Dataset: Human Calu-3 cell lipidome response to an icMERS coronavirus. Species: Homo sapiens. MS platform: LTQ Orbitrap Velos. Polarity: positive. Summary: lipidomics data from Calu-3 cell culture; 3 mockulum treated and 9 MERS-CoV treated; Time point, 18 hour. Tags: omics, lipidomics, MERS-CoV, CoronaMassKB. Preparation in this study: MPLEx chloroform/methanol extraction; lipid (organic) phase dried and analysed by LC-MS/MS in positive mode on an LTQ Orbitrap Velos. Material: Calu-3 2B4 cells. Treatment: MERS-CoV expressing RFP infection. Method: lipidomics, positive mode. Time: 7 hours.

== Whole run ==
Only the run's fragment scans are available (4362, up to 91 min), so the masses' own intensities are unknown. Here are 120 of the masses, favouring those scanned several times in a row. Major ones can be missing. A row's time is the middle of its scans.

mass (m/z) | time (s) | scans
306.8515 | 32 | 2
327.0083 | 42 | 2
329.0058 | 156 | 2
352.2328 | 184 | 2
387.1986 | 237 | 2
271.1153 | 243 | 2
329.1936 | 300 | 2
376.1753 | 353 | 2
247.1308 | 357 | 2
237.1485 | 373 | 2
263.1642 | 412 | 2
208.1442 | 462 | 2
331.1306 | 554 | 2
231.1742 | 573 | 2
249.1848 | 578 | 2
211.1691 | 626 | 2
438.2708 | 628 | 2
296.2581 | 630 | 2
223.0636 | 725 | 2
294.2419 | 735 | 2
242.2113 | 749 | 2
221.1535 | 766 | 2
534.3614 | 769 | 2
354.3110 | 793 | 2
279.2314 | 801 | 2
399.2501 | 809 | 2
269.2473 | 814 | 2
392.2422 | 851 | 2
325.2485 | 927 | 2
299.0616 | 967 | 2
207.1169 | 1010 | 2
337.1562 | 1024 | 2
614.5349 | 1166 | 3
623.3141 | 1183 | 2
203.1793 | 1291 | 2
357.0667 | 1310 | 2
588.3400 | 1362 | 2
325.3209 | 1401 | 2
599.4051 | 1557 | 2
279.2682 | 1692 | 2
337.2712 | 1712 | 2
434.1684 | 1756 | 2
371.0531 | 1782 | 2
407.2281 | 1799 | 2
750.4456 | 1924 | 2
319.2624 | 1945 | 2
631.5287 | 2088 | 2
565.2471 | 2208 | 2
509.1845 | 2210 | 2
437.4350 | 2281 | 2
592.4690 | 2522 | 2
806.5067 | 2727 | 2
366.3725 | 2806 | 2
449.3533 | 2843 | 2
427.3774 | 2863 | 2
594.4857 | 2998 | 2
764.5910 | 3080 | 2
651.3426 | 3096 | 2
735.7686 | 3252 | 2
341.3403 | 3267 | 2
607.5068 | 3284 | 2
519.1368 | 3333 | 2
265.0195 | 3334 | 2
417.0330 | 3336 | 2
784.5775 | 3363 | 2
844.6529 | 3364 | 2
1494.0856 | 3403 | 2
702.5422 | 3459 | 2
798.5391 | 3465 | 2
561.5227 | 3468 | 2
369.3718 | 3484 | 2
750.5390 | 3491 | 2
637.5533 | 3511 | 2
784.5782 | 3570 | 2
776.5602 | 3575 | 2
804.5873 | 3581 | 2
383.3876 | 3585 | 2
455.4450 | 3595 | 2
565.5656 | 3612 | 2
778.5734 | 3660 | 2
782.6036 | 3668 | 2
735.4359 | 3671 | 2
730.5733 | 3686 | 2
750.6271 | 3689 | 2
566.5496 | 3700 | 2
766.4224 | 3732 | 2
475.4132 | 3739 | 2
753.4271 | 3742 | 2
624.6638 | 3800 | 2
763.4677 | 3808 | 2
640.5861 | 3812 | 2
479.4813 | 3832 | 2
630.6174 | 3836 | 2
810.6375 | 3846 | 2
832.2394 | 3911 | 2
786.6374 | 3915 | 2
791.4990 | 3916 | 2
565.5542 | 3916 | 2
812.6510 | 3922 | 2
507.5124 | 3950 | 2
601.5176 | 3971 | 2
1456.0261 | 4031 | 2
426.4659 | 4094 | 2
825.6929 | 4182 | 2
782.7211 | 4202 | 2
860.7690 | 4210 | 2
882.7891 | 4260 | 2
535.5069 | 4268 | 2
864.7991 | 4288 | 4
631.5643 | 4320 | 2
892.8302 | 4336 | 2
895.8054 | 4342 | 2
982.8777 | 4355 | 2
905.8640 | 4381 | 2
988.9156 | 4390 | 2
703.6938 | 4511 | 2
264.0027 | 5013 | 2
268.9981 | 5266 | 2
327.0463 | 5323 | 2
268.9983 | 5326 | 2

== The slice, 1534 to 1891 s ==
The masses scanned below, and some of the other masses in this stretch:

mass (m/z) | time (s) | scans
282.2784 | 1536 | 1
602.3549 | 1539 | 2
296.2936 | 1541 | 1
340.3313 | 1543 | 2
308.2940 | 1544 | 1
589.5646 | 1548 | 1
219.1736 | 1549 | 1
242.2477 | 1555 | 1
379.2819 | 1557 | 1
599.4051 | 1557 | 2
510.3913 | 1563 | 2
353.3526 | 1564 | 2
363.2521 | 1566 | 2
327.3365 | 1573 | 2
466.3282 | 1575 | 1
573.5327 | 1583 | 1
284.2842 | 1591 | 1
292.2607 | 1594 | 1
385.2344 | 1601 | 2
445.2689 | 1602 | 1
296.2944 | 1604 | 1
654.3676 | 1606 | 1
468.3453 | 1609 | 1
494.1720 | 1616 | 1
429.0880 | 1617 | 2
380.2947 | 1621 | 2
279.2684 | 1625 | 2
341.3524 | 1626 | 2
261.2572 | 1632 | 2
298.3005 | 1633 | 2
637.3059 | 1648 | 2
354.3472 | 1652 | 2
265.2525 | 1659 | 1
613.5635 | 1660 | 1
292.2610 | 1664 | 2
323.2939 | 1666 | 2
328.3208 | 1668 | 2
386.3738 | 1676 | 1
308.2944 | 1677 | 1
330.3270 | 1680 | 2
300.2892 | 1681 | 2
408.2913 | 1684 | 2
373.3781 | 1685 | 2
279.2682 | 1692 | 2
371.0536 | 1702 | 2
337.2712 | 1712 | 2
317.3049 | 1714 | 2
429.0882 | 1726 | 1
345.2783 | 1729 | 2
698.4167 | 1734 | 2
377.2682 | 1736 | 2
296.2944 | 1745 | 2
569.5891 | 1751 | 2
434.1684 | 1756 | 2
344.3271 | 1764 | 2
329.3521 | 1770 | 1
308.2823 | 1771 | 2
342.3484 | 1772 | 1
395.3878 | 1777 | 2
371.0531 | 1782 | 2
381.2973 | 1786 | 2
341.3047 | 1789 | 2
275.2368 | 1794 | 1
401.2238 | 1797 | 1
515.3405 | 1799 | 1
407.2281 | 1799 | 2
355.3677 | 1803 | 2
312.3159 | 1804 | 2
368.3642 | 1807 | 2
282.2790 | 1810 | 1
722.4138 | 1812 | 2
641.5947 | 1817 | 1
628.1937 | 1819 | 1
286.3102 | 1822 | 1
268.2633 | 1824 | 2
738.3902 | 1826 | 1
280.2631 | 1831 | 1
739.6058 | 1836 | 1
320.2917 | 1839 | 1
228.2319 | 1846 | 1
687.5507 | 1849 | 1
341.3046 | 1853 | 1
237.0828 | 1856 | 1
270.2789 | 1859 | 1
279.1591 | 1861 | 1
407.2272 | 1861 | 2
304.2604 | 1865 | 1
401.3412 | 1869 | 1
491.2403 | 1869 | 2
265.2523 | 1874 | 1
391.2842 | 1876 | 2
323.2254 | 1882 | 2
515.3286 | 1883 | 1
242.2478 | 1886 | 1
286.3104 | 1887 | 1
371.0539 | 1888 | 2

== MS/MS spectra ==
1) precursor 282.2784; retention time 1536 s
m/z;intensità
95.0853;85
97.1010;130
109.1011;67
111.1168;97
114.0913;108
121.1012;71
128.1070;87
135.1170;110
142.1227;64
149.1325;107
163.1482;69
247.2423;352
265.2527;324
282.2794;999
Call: A weak lead: FA 18:1 amide, C18H35NO, [M+H]+.
Peak assignments: 282.2794 C18H36NO+ precursor; 265.2527 C18H33O+ (loss of NH3); 247.2423 C18H31+ (loss of H2O + NH3); 149.1325 C11H17+; 142.1227 C8H16NO+; 135.1170 C10H15+; 128.1070 C7H14NO+; 121.1012 C9H13+; 114.0913 C6H12NO+; 111.1168 C8H15+; 109.1011 C8H13+; 97.1010 C7H13+; 95.0853 C7H11+

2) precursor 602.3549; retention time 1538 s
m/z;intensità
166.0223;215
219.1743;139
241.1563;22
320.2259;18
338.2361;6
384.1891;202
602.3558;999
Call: [M+Na]+ of C34H49N3O5, probably Cn1c(=O)n(Cc2cc(C(C)(C)C)c(O)c(C(C)(C)C)c2)c(=O)n(Cc2cc(C(C)(C)C)c(O)c(C(C)(C)C)c2)c1=O. Likely class: Benzene and substituted derivatives.
Peak assignments: 602.3558 C34H49N3NaO5+ precursor; 384.1891 C19H27N3NaO4+; 241.1563 C15H22NaO+; 219.1743 C15H23O+ (piece *Cc1cc(C(C)(C)C)c(O)c(C(C)(C)C)c1); 166.0223 C4H5N3NaO3+
Candidates for C34H49N3O5 [M+Na]+, with the chance of each: Cn1c(=O)n(Cc2cc(C(C)(C)C)c(O)c(C(C)(C)C)c2)c(=O)n(Cc2cc(C(C)(C)C)c(O)c(C(C)(C)C)c2)c1=O 0.77; other 0.23

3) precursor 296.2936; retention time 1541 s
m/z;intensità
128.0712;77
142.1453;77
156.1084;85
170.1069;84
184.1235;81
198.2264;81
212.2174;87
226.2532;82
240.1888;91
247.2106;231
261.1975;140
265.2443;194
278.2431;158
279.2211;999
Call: Best ion formula, uncertain: C19H38NO+. This scan alone may not settle the call. Much of the strong signal is not assigned to this ion.

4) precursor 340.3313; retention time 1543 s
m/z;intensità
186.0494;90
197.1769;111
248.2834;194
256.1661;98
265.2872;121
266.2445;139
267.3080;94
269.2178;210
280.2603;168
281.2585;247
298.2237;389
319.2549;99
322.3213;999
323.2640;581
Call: Precursor loses H2O to 322.3213, C3H9N to 281.2585.

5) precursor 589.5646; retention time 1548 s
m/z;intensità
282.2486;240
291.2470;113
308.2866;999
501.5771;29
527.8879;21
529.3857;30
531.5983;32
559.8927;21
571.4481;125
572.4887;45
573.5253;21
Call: Best ion formula, uncertain: C38H73N2O2+. This scan alone may not settle the call. Much of the strong signal is not assigned to this ion.

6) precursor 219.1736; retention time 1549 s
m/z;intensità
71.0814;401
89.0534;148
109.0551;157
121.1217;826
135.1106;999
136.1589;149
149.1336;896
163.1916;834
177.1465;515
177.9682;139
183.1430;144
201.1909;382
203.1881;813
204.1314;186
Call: Best ion formula, uncertain: C15H23O+. This scan alone may not settle the call. Much of the strong signal is not assigned to this ion.

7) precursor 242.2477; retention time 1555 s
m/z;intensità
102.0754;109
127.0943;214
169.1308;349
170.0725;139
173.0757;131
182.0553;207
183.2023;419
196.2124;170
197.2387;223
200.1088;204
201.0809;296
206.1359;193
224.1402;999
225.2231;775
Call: Not annotated.

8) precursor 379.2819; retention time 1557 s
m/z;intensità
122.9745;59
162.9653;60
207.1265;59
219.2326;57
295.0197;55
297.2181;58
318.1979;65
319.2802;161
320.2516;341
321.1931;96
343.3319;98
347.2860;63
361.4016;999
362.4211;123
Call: The ion is C21H40NaO4+. Another ion of the same compound would help confirm this.

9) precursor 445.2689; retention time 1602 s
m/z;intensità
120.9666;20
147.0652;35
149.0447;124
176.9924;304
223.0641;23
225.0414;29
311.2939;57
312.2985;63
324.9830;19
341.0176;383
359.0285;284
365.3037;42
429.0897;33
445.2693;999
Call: Ion C21H43NaO6P+, likely [M+Na]+ of C21H43O6P; structure open.

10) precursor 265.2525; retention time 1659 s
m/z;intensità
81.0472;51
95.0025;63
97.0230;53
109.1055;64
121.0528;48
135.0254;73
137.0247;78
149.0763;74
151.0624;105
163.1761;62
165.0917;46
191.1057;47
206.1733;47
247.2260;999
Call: Best ion formula, uncertain: C18H33O+. Another ion of the same compound would help confirm this. Much of the strong signal is not assigned to this ion.

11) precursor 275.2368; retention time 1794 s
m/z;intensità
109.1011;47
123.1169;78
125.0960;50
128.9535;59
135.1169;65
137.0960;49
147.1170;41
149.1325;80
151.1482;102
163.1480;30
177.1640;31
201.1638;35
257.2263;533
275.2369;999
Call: Ion C19H31O+, likely [M+H]+ of C19H30O; structure open.
Peak assignments: 275.2369 C19H31O+ precursor; 257.2263 C19H29+ (loss of H2O); 201.1638 C15H21+ (loss of C4H10O); 177.1640 C13H21+ (loss of C6H10O); 163.1480 C12H19+; 151.1482 C11H19+; 149.1325 C11H17+; 147.1170 C11H15+; 137.0960 C9H13O+; 135.1169 C10H15+; 125.0960 C8H13O+; 123.1169 C9H15+; 109.1011 C8H13+

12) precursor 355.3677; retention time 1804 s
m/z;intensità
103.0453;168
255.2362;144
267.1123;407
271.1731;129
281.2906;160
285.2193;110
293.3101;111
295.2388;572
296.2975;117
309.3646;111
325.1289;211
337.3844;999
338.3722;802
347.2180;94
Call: Reads as siloxane background ion. This scan alone may not settle the call.

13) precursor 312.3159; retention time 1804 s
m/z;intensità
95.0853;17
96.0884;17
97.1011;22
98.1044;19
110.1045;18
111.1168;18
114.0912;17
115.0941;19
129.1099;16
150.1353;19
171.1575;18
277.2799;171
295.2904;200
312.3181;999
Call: Precursor loses NH3 to 295.2904, H2O + NH3 to 277.2799. Small ions: 111.1168 C8H15+, 97.1011 C7H13+, 95.0853 C7H11+.

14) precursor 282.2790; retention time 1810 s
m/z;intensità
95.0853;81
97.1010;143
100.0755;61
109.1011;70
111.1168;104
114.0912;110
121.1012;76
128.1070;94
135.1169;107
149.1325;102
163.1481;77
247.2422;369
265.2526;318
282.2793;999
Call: A weak lead: FA 18:1 amide, C18H35NO, [M+H]+.
Peak assignments: 282.2793 C18H36NO+ precursor; 265.2526 C18H33O+ (loss of NH3); 247.2422 C18H31+ (loss of H2O + NH3); 149.1325 C11H17+; 135.1169 C10H15+; 128.1070 C7H14NO+; 121.1012 C9H13+; 114.0912 C6H12NO+; 111.1168 C8H15+; 109.1011 C8H13+; 100.0755 C5H10NO+; 97.1010 C7H13+; 95.0853 C7H11+

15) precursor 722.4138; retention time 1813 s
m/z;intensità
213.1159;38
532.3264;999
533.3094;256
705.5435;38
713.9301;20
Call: [M+Na]+ of C42H57N3O6; best candidate, uncertain: Antioxidant TH-1790, Cc1cc(C(C)(C)C)c(O)c(C)c1Cn1c(=O)n(Cc2c(C)cc(C(C)(C)C)c(O)c2C)c(=O)n(Cc2c(C)cc(C(C)(C)C)c(O)c2C)c1=O. Likely class: Benzene and substituted derivatives. This scan alone may not settle the call.
Peak assignments: 533.3094 C31H44NNaO5+•; 532.3264 C31H45N2NaO4+•
Candidates for C42H57N3O6 [M+Na]+, with the chance of each: Antioxidant TH-1790, Cc1cc(C(C)(C)C)c(O)c(C)c1Cn1c(=O)n(Cc2c(C)cc(C(C)(C)C)c(O)c2C)c(=O)n(Cc2c(C)cc(C(C)(C)C)c(O)c2C)c1=O 0.53; CCc1cc(Cn2c(=O)n(Cc3cc(CC)c(O)c(C(C)(C)C)c3)c(=O)n(Cc3cc(CC)c(O)c(C(C)(C)C)c3)c2=O)cc(C(C)(C)C)c1O 0.03; CC(C)c1cc(Cn2c(=O)n(Cc3cc(C(C)C)c(O)c(C(C)C)c3)c(=O)n(Cc3cc(C(C)C)c(O)c(C(C)C)c3)c2=O)cc(C(C)C)c1O 0.03; other 0.41

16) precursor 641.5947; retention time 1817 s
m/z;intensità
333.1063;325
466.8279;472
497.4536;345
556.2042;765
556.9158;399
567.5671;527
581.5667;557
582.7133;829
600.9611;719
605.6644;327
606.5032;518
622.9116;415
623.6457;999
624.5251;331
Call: Best ion formula, uncertain: C40H78N2NaO2+. Another ion of the same compound would help confirm this. Much of the strong signal is not assigned to this ion.

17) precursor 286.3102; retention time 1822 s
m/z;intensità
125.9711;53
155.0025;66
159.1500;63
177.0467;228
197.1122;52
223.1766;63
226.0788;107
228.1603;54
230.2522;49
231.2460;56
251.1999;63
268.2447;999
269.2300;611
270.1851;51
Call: Best ion formula, uncertain: C18H40NO+. This scan alone may not settle the call.

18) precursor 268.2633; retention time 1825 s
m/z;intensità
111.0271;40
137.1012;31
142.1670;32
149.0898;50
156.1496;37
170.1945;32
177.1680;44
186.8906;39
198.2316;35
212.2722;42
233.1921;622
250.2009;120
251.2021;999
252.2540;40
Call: The ion is C17H34NO+. This scan alone may not settle the call. Much of the strong signal is not assigned to this ion.

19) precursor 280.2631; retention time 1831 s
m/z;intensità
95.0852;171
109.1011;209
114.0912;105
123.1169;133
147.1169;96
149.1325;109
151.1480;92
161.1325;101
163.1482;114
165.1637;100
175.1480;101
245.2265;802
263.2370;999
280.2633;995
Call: Likely the lipid FA 18:2 amide (C18H33NO, [M+H]+).
Peak assignments: 280.2633 C18H34NO+ precursor; 263.2370 C18H31O+ (loss of NH3); 245.2265 C18H29+ (loss of H2O + NH3); 165.1637 C12H21+; 163.1482 C12H19+; 151.1480 C11H19+; 149.1325 C11H17+; 147.1169 C11H15+; 123.1169 C9H15+; 114.0912 C6H12NO+; 109.1011 C8H13+; 95.0852 C7H11+

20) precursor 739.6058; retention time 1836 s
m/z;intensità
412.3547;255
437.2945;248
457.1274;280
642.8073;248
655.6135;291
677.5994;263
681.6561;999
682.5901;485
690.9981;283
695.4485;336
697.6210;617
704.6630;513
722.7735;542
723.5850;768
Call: Best ion formula, uncertain: C42H84NaO8+. Another ion of the same compound would help confirm this. Much of the strong signal is not assigned to this ion.

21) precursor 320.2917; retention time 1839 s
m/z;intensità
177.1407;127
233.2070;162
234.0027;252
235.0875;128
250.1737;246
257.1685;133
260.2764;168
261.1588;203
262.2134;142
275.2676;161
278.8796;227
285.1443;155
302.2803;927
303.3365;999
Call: Best ion formula, uncertain: C19H39NNaO+. Another ion of the same compound would help confirm this.

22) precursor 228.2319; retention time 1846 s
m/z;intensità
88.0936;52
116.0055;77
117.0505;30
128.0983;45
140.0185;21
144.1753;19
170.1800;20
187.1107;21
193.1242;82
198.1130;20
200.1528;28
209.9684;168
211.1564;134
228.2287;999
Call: Small ions: 144.1753 C9H22N+.

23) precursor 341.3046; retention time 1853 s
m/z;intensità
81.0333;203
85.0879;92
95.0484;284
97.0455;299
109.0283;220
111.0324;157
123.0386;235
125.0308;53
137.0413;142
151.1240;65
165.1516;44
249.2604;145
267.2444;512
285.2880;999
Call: The ion is C21H41O3+. This scan alone may not settle the call.

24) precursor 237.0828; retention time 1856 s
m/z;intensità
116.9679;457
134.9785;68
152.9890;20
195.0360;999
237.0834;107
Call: Reads as inorganic or metal-containing ion.

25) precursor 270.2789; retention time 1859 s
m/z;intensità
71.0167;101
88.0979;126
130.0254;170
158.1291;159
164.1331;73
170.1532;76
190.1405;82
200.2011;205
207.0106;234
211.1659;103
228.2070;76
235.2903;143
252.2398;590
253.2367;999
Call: Best ion formula, uncertain: C17H36NO+.

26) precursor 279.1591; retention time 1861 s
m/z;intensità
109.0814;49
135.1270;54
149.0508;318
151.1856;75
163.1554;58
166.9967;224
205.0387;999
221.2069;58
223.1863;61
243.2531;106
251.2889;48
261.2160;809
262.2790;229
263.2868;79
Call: The ion is C16H23O4+. This scan alone may not settle the call. Much of the strong signal is not assigned to this ion.

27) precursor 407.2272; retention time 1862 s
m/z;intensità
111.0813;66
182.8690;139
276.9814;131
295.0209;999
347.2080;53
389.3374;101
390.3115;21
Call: The ion is C20H39O4S2+. This scan alone may not settle the call. Much of the strong signal is not assigned to this ion.

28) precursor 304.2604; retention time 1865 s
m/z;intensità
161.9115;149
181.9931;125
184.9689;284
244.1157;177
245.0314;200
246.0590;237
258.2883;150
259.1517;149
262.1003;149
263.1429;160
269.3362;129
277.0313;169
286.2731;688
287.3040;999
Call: The ion is C18H35NNaO+. Another ion of the same compound would help confirm this.

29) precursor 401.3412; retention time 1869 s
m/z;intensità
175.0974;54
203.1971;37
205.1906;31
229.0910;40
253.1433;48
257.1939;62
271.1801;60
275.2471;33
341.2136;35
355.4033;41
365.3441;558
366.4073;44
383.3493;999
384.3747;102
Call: Best ion formula, uncertain: C27H45O2+. This scan alone may not settle the call. Much of the strong signal is not assigned to this ion.

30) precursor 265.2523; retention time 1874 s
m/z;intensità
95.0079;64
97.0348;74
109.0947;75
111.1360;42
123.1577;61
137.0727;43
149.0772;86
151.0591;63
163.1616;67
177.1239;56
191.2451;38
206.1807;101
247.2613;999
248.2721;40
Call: The ion is C18H33O+. Another ion of the same compound would help confirm this. Much of the strong signal is not assigned to this ion.

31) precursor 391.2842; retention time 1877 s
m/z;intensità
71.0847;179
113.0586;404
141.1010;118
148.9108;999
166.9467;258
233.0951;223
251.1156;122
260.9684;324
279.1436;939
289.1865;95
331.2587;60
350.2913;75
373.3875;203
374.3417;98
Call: Best ion formula, uncertain: C24H39O4+. Much of the strong signal is not assigned to this ion.

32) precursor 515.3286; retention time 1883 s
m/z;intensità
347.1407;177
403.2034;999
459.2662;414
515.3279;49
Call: Ion C31H48O4P+, likely [M+H]+ of C31H47O4P; structure open.
Peak assignments: 515.3279 C31H48O4P+ precursor; 459.2662 C27H40O4P+ (loss of C4H8); 403.2034 C23H32O4P+; 347.1407 C19H24O4P+

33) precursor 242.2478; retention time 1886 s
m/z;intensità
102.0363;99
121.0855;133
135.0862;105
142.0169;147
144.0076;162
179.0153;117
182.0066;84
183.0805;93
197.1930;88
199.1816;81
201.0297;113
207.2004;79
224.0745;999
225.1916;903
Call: Best ion formula, uncertain: C15H32NO+. This scan alone may not settle the call.

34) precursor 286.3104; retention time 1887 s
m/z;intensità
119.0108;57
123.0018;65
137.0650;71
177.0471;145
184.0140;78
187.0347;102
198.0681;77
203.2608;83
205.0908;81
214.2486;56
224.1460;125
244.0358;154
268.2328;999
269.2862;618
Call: Best ion formula, uncertain: C18H40NO+.

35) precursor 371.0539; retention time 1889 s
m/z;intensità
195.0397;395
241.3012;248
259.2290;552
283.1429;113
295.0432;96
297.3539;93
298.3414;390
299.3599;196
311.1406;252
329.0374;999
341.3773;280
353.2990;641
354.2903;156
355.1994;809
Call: Reads as metal adduct ion. This scan alone may not settle the call.

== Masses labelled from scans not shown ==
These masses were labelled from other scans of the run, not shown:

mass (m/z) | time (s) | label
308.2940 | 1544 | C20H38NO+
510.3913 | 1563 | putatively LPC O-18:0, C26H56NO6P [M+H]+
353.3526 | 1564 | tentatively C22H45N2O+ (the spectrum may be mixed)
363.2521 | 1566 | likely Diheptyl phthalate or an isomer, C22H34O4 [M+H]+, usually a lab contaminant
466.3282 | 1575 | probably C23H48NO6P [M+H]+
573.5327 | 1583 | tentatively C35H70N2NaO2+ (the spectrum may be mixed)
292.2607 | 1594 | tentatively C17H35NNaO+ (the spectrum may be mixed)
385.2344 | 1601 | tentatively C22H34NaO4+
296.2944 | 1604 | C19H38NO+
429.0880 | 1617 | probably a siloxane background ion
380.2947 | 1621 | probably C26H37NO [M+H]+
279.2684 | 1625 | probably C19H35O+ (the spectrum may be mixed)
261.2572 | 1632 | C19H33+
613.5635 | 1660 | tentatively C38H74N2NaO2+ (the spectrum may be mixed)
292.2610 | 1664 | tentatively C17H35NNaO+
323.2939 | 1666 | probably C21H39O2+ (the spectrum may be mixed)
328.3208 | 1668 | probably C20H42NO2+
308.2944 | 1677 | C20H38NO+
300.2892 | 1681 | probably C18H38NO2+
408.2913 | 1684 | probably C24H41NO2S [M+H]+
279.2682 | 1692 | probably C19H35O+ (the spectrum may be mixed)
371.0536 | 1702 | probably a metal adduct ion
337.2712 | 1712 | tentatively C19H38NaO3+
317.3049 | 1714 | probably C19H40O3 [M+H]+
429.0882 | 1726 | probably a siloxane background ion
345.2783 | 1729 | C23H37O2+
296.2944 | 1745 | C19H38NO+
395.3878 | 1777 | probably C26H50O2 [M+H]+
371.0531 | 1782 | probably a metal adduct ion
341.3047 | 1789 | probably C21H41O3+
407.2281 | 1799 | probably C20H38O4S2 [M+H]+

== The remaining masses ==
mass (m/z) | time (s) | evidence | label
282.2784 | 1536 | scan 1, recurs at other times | tentatively FA 18:1 amide, C18H35NO [M+H]+, usually a lab contaminant (perhaps background, or a peak's tail)
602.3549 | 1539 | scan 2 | likely Cn1c(=O)n(Cc2cc(C(C)(C)C)c(O)c(C(C)(C)C)c2)c(=O)n(Cc2cc(C(C)(C)C)c(O)c(C(C)(C)C)c2)c1=O, C34H49N3O5 [M+Na]+, usually a lab contaminant
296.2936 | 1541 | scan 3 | tentatively C19H38NO+ (the spectrum may be mixed)
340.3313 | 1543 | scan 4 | unassigned
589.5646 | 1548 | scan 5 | tentatively C38H73N2O2+ (the spectrum may be mixed)
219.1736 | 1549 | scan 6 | tentatively C15H23O+ (the spectrum may be mixed)
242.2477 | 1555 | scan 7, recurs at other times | unassigned (perhaps background, or a peak's tail)
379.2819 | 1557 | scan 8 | probably C21H40NaO4+
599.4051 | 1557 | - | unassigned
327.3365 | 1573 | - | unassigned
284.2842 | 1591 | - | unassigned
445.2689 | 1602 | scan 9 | probably C21H43O6P [M+Na]+
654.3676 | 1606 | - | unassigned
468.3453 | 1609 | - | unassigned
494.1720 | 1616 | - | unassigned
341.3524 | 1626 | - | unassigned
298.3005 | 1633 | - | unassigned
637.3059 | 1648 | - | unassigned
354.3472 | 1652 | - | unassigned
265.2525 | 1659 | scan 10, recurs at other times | tentatively C18H33O+ (the spectrum may be mixed) (perhaps background, or a peak's tail)
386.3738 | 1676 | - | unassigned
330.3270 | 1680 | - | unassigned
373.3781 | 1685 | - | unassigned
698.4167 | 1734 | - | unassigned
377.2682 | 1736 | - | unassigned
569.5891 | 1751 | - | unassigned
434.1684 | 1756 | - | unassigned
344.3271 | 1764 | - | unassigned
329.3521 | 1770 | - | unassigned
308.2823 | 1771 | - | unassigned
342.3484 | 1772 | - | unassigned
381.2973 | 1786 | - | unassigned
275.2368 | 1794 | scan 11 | probably C19H30O [M+H]+
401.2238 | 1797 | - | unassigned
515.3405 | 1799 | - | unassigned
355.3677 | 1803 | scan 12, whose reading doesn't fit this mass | unassigned
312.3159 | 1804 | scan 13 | unassigned
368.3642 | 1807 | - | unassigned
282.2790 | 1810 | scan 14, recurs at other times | tentatively FA 18:1 amide, C18H35NO [M+H]+, usually a lab contaminant (perhaps background, or a peak's tail)
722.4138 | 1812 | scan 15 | tentatively Antioxidant TH-1790, C42H57N3O6 [M+Na]+, usually a lab contaminant
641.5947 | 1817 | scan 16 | tentatively C40H78N2NaO2+ (the spectrum may be mixed)
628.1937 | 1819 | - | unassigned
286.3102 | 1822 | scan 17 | tentatively C18H40NO+
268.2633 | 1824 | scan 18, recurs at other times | probably C17H34NO+ (the spectrum may be mixed) (perhaps background, or a peak's tail)
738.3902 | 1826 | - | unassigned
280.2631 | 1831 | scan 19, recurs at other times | likely FA 18:2 amide, C18H33NO [M+H]+ (perhaps background, or a peak's tail)
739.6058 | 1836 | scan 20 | tentatively C42H84NaO8+ (the spectrum may be mixed)
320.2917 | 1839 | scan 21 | tentatively C19H39NNaO+
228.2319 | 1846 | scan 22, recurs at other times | unassigned (perhaps background, or a peak's tail)
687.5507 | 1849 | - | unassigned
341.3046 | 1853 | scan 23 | probably C21H41O3+
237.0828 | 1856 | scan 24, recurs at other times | probably an inorganic or metal-containing ion (perhaps background, or a peak's tail)
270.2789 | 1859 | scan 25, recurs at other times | tentatively C17H36NO+ (perhaps background, or a peak's tail)
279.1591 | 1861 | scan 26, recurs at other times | probably C16H23O4+ (the spectrum may be mixed) (perhaps background, or a peak's tail)
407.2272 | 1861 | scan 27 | probably C20H39O4S2+ (the spectrum may be mixed)
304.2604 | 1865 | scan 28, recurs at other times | probably C18H35NNaO+ (perhaps background, or a peak's tail)
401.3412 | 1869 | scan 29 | tentatively C27H45O2+ (the spectrum may be mixed)
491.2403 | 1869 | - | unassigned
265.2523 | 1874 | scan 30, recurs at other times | probably C18H33O+ (the spectrum may be mixed) (perhaps background, or a peak's tail)
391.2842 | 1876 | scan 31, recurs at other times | tentatively C24H39O4+ (the spectrum may be mixed) (perhaps background, or a peak's tail)
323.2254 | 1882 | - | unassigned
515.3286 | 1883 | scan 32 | probably C31H47O4P [M+H]+
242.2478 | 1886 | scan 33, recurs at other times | tentatively C15H32NO+ (perhaps background, or a peak's tail)
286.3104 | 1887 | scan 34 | tentatively C18H40NO+
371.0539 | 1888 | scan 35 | probably a metal adduct ion